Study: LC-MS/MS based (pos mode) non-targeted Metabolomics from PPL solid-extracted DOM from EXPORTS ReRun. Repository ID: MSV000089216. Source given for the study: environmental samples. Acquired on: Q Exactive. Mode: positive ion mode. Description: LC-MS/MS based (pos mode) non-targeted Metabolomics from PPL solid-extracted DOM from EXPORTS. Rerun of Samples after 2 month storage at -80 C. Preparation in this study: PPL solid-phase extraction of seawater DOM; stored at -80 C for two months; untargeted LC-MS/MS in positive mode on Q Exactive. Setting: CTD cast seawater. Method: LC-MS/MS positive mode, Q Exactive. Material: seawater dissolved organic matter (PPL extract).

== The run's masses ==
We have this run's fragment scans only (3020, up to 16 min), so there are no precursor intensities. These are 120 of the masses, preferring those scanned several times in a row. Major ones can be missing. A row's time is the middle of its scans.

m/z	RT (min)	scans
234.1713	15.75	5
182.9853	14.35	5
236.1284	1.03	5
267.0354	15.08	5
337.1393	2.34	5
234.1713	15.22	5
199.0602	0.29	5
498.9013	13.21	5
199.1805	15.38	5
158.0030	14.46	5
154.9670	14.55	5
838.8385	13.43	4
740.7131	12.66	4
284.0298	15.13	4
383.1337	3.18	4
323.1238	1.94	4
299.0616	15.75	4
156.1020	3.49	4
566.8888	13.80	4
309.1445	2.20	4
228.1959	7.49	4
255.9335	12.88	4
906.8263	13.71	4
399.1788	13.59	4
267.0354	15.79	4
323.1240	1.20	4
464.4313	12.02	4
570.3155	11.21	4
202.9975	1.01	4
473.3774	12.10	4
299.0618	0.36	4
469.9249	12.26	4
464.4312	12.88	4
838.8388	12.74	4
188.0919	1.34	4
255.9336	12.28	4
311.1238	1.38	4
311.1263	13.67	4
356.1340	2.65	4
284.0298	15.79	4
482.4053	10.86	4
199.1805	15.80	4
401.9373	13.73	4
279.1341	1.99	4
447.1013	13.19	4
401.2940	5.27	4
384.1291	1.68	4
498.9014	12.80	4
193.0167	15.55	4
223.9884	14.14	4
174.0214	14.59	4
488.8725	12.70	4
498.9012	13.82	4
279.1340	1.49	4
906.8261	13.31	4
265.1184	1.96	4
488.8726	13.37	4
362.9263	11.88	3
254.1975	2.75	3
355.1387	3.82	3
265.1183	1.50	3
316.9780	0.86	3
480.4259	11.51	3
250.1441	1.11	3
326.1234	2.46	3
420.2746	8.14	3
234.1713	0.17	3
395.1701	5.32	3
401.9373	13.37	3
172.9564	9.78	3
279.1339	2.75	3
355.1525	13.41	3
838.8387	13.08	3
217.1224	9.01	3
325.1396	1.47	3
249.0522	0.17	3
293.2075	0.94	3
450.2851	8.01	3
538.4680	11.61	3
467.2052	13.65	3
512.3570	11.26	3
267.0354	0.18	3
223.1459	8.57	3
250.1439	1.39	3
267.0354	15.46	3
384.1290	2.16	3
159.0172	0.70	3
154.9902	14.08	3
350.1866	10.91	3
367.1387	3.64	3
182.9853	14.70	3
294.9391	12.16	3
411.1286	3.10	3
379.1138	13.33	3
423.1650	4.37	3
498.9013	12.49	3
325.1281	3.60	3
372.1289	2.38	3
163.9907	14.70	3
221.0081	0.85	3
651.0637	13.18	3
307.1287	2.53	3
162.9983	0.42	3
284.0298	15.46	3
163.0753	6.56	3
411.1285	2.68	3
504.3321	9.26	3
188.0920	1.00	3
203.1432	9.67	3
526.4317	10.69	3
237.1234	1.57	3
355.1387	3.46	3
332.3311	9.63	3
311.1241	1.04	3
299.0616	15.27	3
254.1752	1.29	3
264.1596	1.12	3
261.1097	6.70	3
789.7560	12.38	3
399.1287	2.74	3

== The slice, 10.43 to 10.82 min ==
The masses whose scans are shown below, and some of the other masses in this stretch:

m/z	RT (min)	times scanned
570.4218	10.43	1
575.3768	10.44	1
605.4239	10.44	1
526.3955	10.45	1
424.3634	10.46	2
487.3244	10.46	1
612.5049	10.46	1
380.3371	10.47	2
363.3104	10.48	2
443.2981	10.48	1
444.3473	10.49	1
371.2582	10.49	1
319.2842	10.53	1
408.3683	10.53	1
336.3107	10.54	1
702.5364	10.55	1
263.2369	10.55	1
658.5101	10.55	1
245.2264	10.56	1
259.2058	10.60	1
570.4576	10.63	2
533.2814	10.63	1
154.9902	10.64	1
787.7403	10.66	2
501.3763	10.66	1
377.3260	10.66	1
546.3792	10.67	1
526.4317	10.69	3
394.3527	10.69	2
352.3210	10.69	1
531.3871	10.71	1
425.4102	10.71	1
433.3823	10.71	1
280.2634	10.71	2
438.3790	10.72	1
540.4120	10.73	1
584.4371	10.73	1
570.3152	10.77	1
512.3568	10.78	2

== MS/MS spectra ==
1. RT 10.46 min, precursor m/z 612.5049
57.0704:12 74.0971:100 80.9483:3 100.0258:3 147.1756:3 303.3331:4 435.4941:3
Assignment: Small ions: 74.0971 C4H12N+, 57.0704 C4H9+. Formula: undetermined. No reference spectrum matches.

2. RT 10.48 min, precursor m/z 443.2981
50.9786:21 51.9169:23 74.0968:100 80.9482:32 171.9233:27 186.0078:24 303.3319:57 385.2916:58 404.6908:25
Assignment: Tentative composition C22H44NaO7+. This scan alone may not settle the call.

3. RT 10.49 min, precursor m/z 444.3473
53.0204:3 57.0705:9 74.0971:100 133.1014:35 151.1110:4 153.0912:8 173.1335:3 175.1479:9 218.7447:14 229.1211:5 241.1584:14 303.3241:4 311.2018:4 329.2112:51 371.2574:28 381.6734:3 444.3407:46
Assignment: Ion C28H46NO3+, likely [M+H]+ of C28H45NO3; structure open. (p = 0.81).
Fragment ions:
m/z 175.1479 C13H19+
m/z 153.0912 C9H13O2+
m/z 133.1014 C10H13+
m/z 74.0971 C4H12N+
m/z 57.0705 C4H9+
Possible structures for C28H45NO3 [M+H]+ (probability):
CC(C)CNC(=O)CCC(C)C1CCC2C3C(=O)CC4CC(=O)CCC4(C)C3CCC12C (in silico), p=15%
CC1CC2NC(=O)C=CC2(C)C2CCC3(C)C(C(C)CCC(=O)OC(C)(C)C)CCC3C12, p=3%
other, p=82%

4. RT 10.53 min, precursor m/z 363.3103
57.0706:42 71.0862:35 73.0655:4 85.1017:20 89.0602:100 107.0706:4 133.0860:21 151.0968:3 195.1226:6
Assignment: C20H42O5, seen as [M+H]+. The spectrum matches 3,6,9,12-Tetraoxatetracosan-1-ol, CCCCCCCCCCCCOCCOCCOCCOCCO (MSI level 2). Chain isomers are possible.
Fragment ions:
m/z 195.1226 C8H19O5+
m/z 151.0968 C6H15O4+
m/z 107.0706 C4H11O3+
m/z 85.1017 C6H13+
m/z 73.0655 C4H9O+
m/z 71.0862 C5H11+
m/z 57.0706 C4H9+

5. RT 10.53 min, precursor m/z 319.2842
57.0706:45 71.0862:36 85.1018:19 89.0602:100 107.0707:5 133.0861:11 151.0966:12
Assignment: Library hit: Triethylene Glycol Monododecyl Ether; C18H38O4; [M+H]+; CCCCCCCCCCCCOCCOCCOCCO. Chain, branch and double-bond positions are not determined.
Fragment ions:
m/z 151.0966 C6H15O4+
m/z 107.0707 C4H11O3+
m/z 85.1018 C6H13+
m/z 71.0862 C5H11+
m/z 57.0706 C4H9+

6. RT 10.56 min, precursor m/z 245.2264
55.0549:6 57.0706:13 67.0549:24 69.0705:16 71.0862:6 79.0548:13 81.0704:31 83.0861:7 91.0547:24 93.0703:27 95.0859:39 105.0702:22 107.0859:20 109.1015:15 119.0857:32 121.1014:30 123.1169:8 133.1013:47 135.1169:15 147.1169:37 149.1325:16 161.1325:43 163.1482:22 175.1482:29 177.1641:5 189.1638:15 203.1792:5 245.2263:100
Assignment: Composition C18H29+; not identified further. (p = 1.00).
Fragment ions:
m/z 245.2263 C18H29+ precursor
m/z 203.1792 C15H23+
m/z 189.1638 C14H21+
m/z 177.1641 C13H21+
m/z 175.1482 C13H19+
m/z 163.1482 C12H19+
m/z 161.1325 C12H17+
m/z 149.1325 C11H17+
m/z 147.1169 C11H15+
m/z 135.1169 C10H15+
m/z 133.1013 C10H13+
m/z 123.1169 C9H15+
m/z 121.1014 C9H13+
m/z 119.0857 C9H11+
m/z 109.1015 C8H13+
m/z 107.0859 C8H11+
m/z 105.0702 C8H9+
m/z 95.0859 C7H11+
m/z 93.0703 C7H9+
m/z 91.0547 C7H7+
m/z 83.0861 C6H11+
m/z 81.0704 C6H9+
m/z 79.0548 C6H7+
m/z 71.0862 C5H11+
m/z 69.0705 C5H9+
m/z 67.0549 C5H7+
m/z 57.0706 C4H9+
m/z 55.0549 C4H7+

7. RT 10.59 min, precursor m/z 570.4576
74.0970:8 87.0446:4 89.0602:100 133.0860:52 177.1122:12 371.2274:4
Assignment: Ion C29H64NO9+, likely [M+NH4]+ of C29H60O9; structure open. (p = 0.95). Class: Organooxygen compounds.
Fragment ions:
m/z 177.1122 C8H17O4+
m/z 133.0860 C6H13O3+
m/z 89.0602 C4H9O2+
m/z 87.0446 C4H7O2+
Possible structures for C29H60O9 [M+NH4]+ (probability):
CCCCCCCCCCCC(C)OCCOCCOCCOCCOCCOCCOCCOCCO, p=26%
CCCCCCCCCCCCCOCCOCCOCCOCCOCCOCCOCCOCCO, p=14%
CCCCCCCCCCC(CC)OCCOCCOCCOCCOCCOCCOCCOCCO (in silico), p=4%
CCCCCCC(CCCCCC)OCCOCCOCCOCCOCCOCCOCCOCCO (in silico), p=3%
other, p=53%

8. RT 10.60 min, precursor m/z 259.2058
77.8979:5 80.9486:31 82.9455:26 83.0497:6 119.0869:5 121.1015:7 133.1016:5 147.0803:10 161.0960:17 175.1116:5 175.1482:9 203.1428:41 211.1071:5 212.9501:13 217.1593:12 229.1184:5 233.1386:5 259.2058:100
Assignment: Composition C18H27O+; not identified further. (p = 0.99).
Fragment ions:
m/z 259.2058 C18H27O+ precursor
m/z 217.1593 C15H21O+
m/z 203.1428 C14H19O+
m/z 175.1482 C13H19+
m/z 175.1116 C12H15O+
m/z 161.0960 C11H13O+
m/z 147.0803 C10H11O+
m/z 133.1016 C10H13+
m/z 121.1015 C9H13+
m/z 119.0869 C9H11+
m/z 83.0497 C5H7O+

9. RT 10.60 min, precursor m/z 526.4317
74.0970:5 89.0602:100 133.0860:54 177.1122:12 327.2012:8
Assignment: Ion C27H60NO8+, likely [M+NH4]+ of C27H56O8; structure open. (p = 0.98). Class: Organooxygen compounds.
Possible structures for C27H56O8 [M+NH4]+ (probability):
CCCCCCCCCCCCCOCCOCCOCCOCCOCCOCCOCCO, p=19%
CCCCCCCCCCCC(C)OCCOCCOCCOCCOCCOCCOCCO (in silico), p=10%
other, p=71%

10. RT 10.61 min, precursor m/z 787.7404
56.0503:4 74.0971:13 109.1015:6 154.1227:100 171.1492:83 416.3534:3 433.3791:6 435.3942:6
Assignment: Small ions: 109.1015 C8H13+, 74.0971 C4H12N+. Formula: undetermined. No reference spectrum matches.

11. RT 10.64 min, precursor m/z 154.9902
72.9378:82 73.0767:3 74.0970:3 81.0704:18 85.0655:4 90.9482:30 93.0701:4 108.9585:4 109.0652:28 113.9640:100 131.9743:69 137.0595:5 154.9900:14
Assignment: Reads as inorganic or metal-containing ion. (p = 0.80)

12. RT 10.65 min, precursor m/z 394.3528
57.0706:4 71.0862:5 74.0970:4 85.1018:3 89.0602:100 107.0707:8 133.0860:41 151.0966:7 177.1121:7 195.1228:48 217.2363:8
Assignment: Ion C21H48NO5+, likely [M+NH4]+ of C21H44O5; structure open. (p = 0.97). Class: Organooxygen compounds.
Fragment ions:
m/z 195.1228 C8H19O5+
m/z 151.0966 C6H15O4+
m/z 107.0707 C4H11O3+
m/z 71.0862 C5H11+
Possible structures for C21H44O5 [M+NH4]+ (probability):
2-[2-[2-(2-tridecoxyethoxy)ethoxy]ethoxy]ethanol, CCCCCCCCCCCCCOCCOCCOCCOCCO, p=13%
2-[2-[2-(2-tridecan-7-yloxyethoxy)ethoxy]ethoxy]ethanol, CCCCCCC(CCCCCC)OCCOCCOCCOCCO, p=6%
CCCCCCCCCCCC(C)OCCOCCOCCOCCO (in silico), p=4%
other, p=77%

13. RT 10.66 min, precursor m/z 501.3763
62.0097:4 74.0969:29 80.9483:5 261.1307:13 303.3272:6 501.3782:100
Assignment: Tentative composition C26H54NaO7+. This scan alone may not settle the call.

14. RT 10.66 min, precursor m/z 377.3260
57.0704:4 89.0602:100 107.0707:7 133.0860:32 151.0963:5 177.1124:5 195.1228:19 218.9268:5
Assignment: Elutes with scan 12, and together they fit one molecule, C21H44O5, as [M+NH4]+ there and [M+H]+ here. [M+H]+ of C21H44O5; a weak lead is 2-[2-[2-(2-tridecoxyethoxy)ethoxy]ethoxy]ethanol, CCCCCCCCCCCCCOCCOCCOCCOCCO or something close to it. (p = 0.57). Class: Organooxygen compounds.
Fragment ions:
m/z 195.1228 C8H19O5+
m/z 151.0963 C6H15O4+
m/z 107.0707 C4H11O3+

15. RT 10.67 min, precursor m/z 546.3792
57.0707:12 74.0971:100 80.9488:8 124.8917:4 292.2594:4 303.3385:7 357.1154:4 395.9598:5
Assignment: Small ions: 74.0971 C4H12N+. Ranked ion formulas (unconfirmed): C32H52NO6+, score 0.21. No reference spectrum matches.

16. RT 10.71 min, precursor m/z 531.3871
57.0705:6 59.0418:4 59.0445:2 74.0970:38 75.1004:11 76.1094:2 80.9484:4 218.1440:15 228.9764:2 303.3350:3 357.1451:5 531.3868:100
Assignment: Elutes with scan 9, and the two masses fit one molecule, C27H56O8, as [M+NH4]+ there and [M+Na]+ here. That would make the ion C27H56NaO8+.

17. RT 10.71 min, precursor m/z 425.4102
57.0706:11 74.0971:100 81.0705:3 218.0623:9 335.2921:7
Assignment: Ranked ion formulas (unconfirmed): C26H53N2O2+, score 0.61. If right, neutral C26H52N2O2, [M+H]+. Under C26H53N2O2+: fragment formulas: 74.0971 C4H12N+, 57.0706 C4H9+. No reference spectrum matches.

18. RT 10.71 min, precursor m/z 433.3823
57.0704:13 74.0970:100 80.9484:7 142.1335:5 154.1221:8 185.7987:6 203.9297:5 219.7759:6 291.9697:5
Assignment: Small ions: 74.0970 C4H12N+, 57.0704 C4H9+. Formula: undetermined. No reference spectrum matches.

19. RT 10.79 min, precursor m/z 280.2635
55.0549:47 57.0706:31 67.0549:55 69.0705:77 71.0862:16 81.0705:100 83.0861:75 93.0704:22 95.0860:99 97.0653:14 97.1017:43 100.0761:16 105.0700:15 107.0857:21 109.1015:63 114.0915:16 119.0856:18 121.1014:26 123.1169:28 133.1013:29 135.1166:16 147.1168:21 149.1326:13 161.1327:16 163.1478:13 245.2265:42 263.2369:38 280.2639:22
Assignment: A weak lead: FA 18:2 amide, C18H33NO, [M+H]+. (p = 0.66).
Fragment ions:
m/z 280.2639 C18H34NO+ precursor
m/z 263.2369 C18H31O+
m/z 245.2265 C18H29+
m/z 163.1478 C12H19+
m/z 149.1326 C11H17+
m/z 147.1168 C11H15+
m/z 135.1166 C10H15+
m/z 133.1013 C10H13+
m/z 123.1169 C9H15+
m/z 121.1014 C9H13+
m/z 119.0856 C9H11+
m/z 114.0915 C6H12NO+
m/z 109.1015 C8H13+
m/z 107.0857 C8H11+
m/z 105.0700 C8H9+
m/z 100.0761 C5H10NO+
m/z 97.1017 C7H13+
m/z 97.0653 C6H9O+
m/z 95.0860 C7H11+
m/z 93.0704 C7H9+
m/z 83.0861 C6H11+
m/z 81.0705 C6H9+
m/z 71.0862 C5H11+
m/z 69.0705 C5H9+
m/z 67.0549 C5H7+
m/z 57.0706 C4H9+
m/z 55.0549 C4H7+

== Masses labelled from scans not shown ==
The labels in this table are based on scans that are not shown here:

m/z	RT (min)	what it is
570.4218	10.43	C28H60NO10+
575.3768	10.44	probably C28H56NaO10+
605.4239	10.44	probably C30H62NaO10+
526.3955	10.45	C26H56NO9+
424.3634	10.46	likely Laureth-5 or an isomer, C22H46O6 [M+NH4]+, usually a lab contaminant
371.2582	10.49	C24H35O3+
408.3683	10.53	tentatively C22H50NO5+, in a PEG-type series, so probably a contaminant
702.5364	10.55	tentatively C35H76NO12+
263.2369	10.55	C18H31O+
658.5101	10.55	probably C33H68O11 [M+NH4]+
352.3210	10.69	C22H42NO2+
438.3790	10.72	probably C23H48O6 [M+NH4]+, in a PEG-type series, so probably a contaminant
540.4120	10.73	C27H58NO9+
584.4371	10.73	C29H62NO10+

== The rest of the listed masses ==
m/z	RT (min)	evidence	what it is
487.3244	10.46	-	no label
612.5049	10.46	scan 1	no label
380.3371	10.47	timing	probably [M+NH4]+ of the molecule that gives 363.3104 (putatively 3,6,9,12-Tetraoxatetracosan-1-ol or an isomer), usually a lab contaminant
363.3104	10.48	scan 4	putatively 3,6,9,12-Tetraoxatetracosan-1-ol or an isomer, C20H42O5 [M+H]+, usually a lab contaminant
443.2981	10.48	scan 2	tentatively C22H44NaO7+
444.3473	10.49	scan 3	probably C28H45NO3 [M+H]+
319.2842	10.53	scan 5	putatively Triethylene Glycol Monododecyl Ether or an isomer, C18H38O4 [M+H]+, usually a lab contaminant
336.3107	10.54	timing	probably [M+NH4]+ of the molecule that gives 319.2842 (putatively Triethylene Glycol Monododecyl Ether or an isomer), usually a lab contaminant
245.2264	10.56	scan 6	C18H29+
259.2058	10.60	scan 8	C18H27O+
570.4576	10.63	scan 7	probably C29H60O9 [M+NH4]+, in a PEG-type series, so probably a contaminant
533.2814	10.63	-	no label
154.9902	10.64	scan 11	probably an inorganic or metal-containing ion
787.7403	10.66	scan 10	no label
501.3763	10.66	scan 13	tentatively C26H54NaO7+
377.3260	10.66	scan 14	tentatively 2-[2-[2-(2-tridecoxyethoxy)ethoxy]ethoxy]ethanol or an isomer, C21H44O5 [M+H]+, usually a lab contaminant
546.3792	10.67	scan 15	no label
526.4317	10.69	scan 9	probably C27H56O8 [M+NH4]+, in a PEG-type series, so probably a contaminant
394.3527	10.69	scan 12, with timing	probably [M+NH4]+ of the molecule that gives 377.3260 (C21H44O5), usually a lab contaminant
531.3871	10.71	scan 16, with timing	probably [M+Na]+ of the molecule that gives 526.4317 (C27H56O8), in a PEG-type series, so probably a contaminant
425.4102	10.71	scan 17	no label
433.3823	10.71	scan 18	no label
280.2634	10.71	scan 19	tentatively FA 18:2 amide, C18H33NO [M+H]+
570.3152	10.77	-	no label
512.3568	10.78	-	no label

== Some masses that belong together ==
- At 10.48 min, 2 masses probably come from one molecule, putatively 3,6,9,12-Tetraoxatetracosan-1-ol or an isomer (C20H42O5), usually a lab contaminant: 363.3104 [M+H]+ and 380.3371 [M+NH4]+.
- At 10.53 min, 2 masses probably come from one molecule, putatively Triethylene Glycol Monododecyl Ether or an isomer (C18H38O4), usually a lab contaminant: 319.2842 [M+H]+ and 336.3107 [M+NH4]+.
- At 10.66 min, 2 masses probably come from one molecule, tentatively 2-[2-[2-(2-tridecoxyethoxy)ethoxy]ethoxy]ethanol or an isomer (C21H44O5), usually a lab contaminant: 377.3260 [M+H]+ and 394.3527 [M+NH4]+.
- At 10.69 min, 2 masses probably come from one molecule, C27H56O8, in a PEG-type series, so probably a contaminant: 526.4317 [M+NH4]+ and 531.3871 [M+Na]+.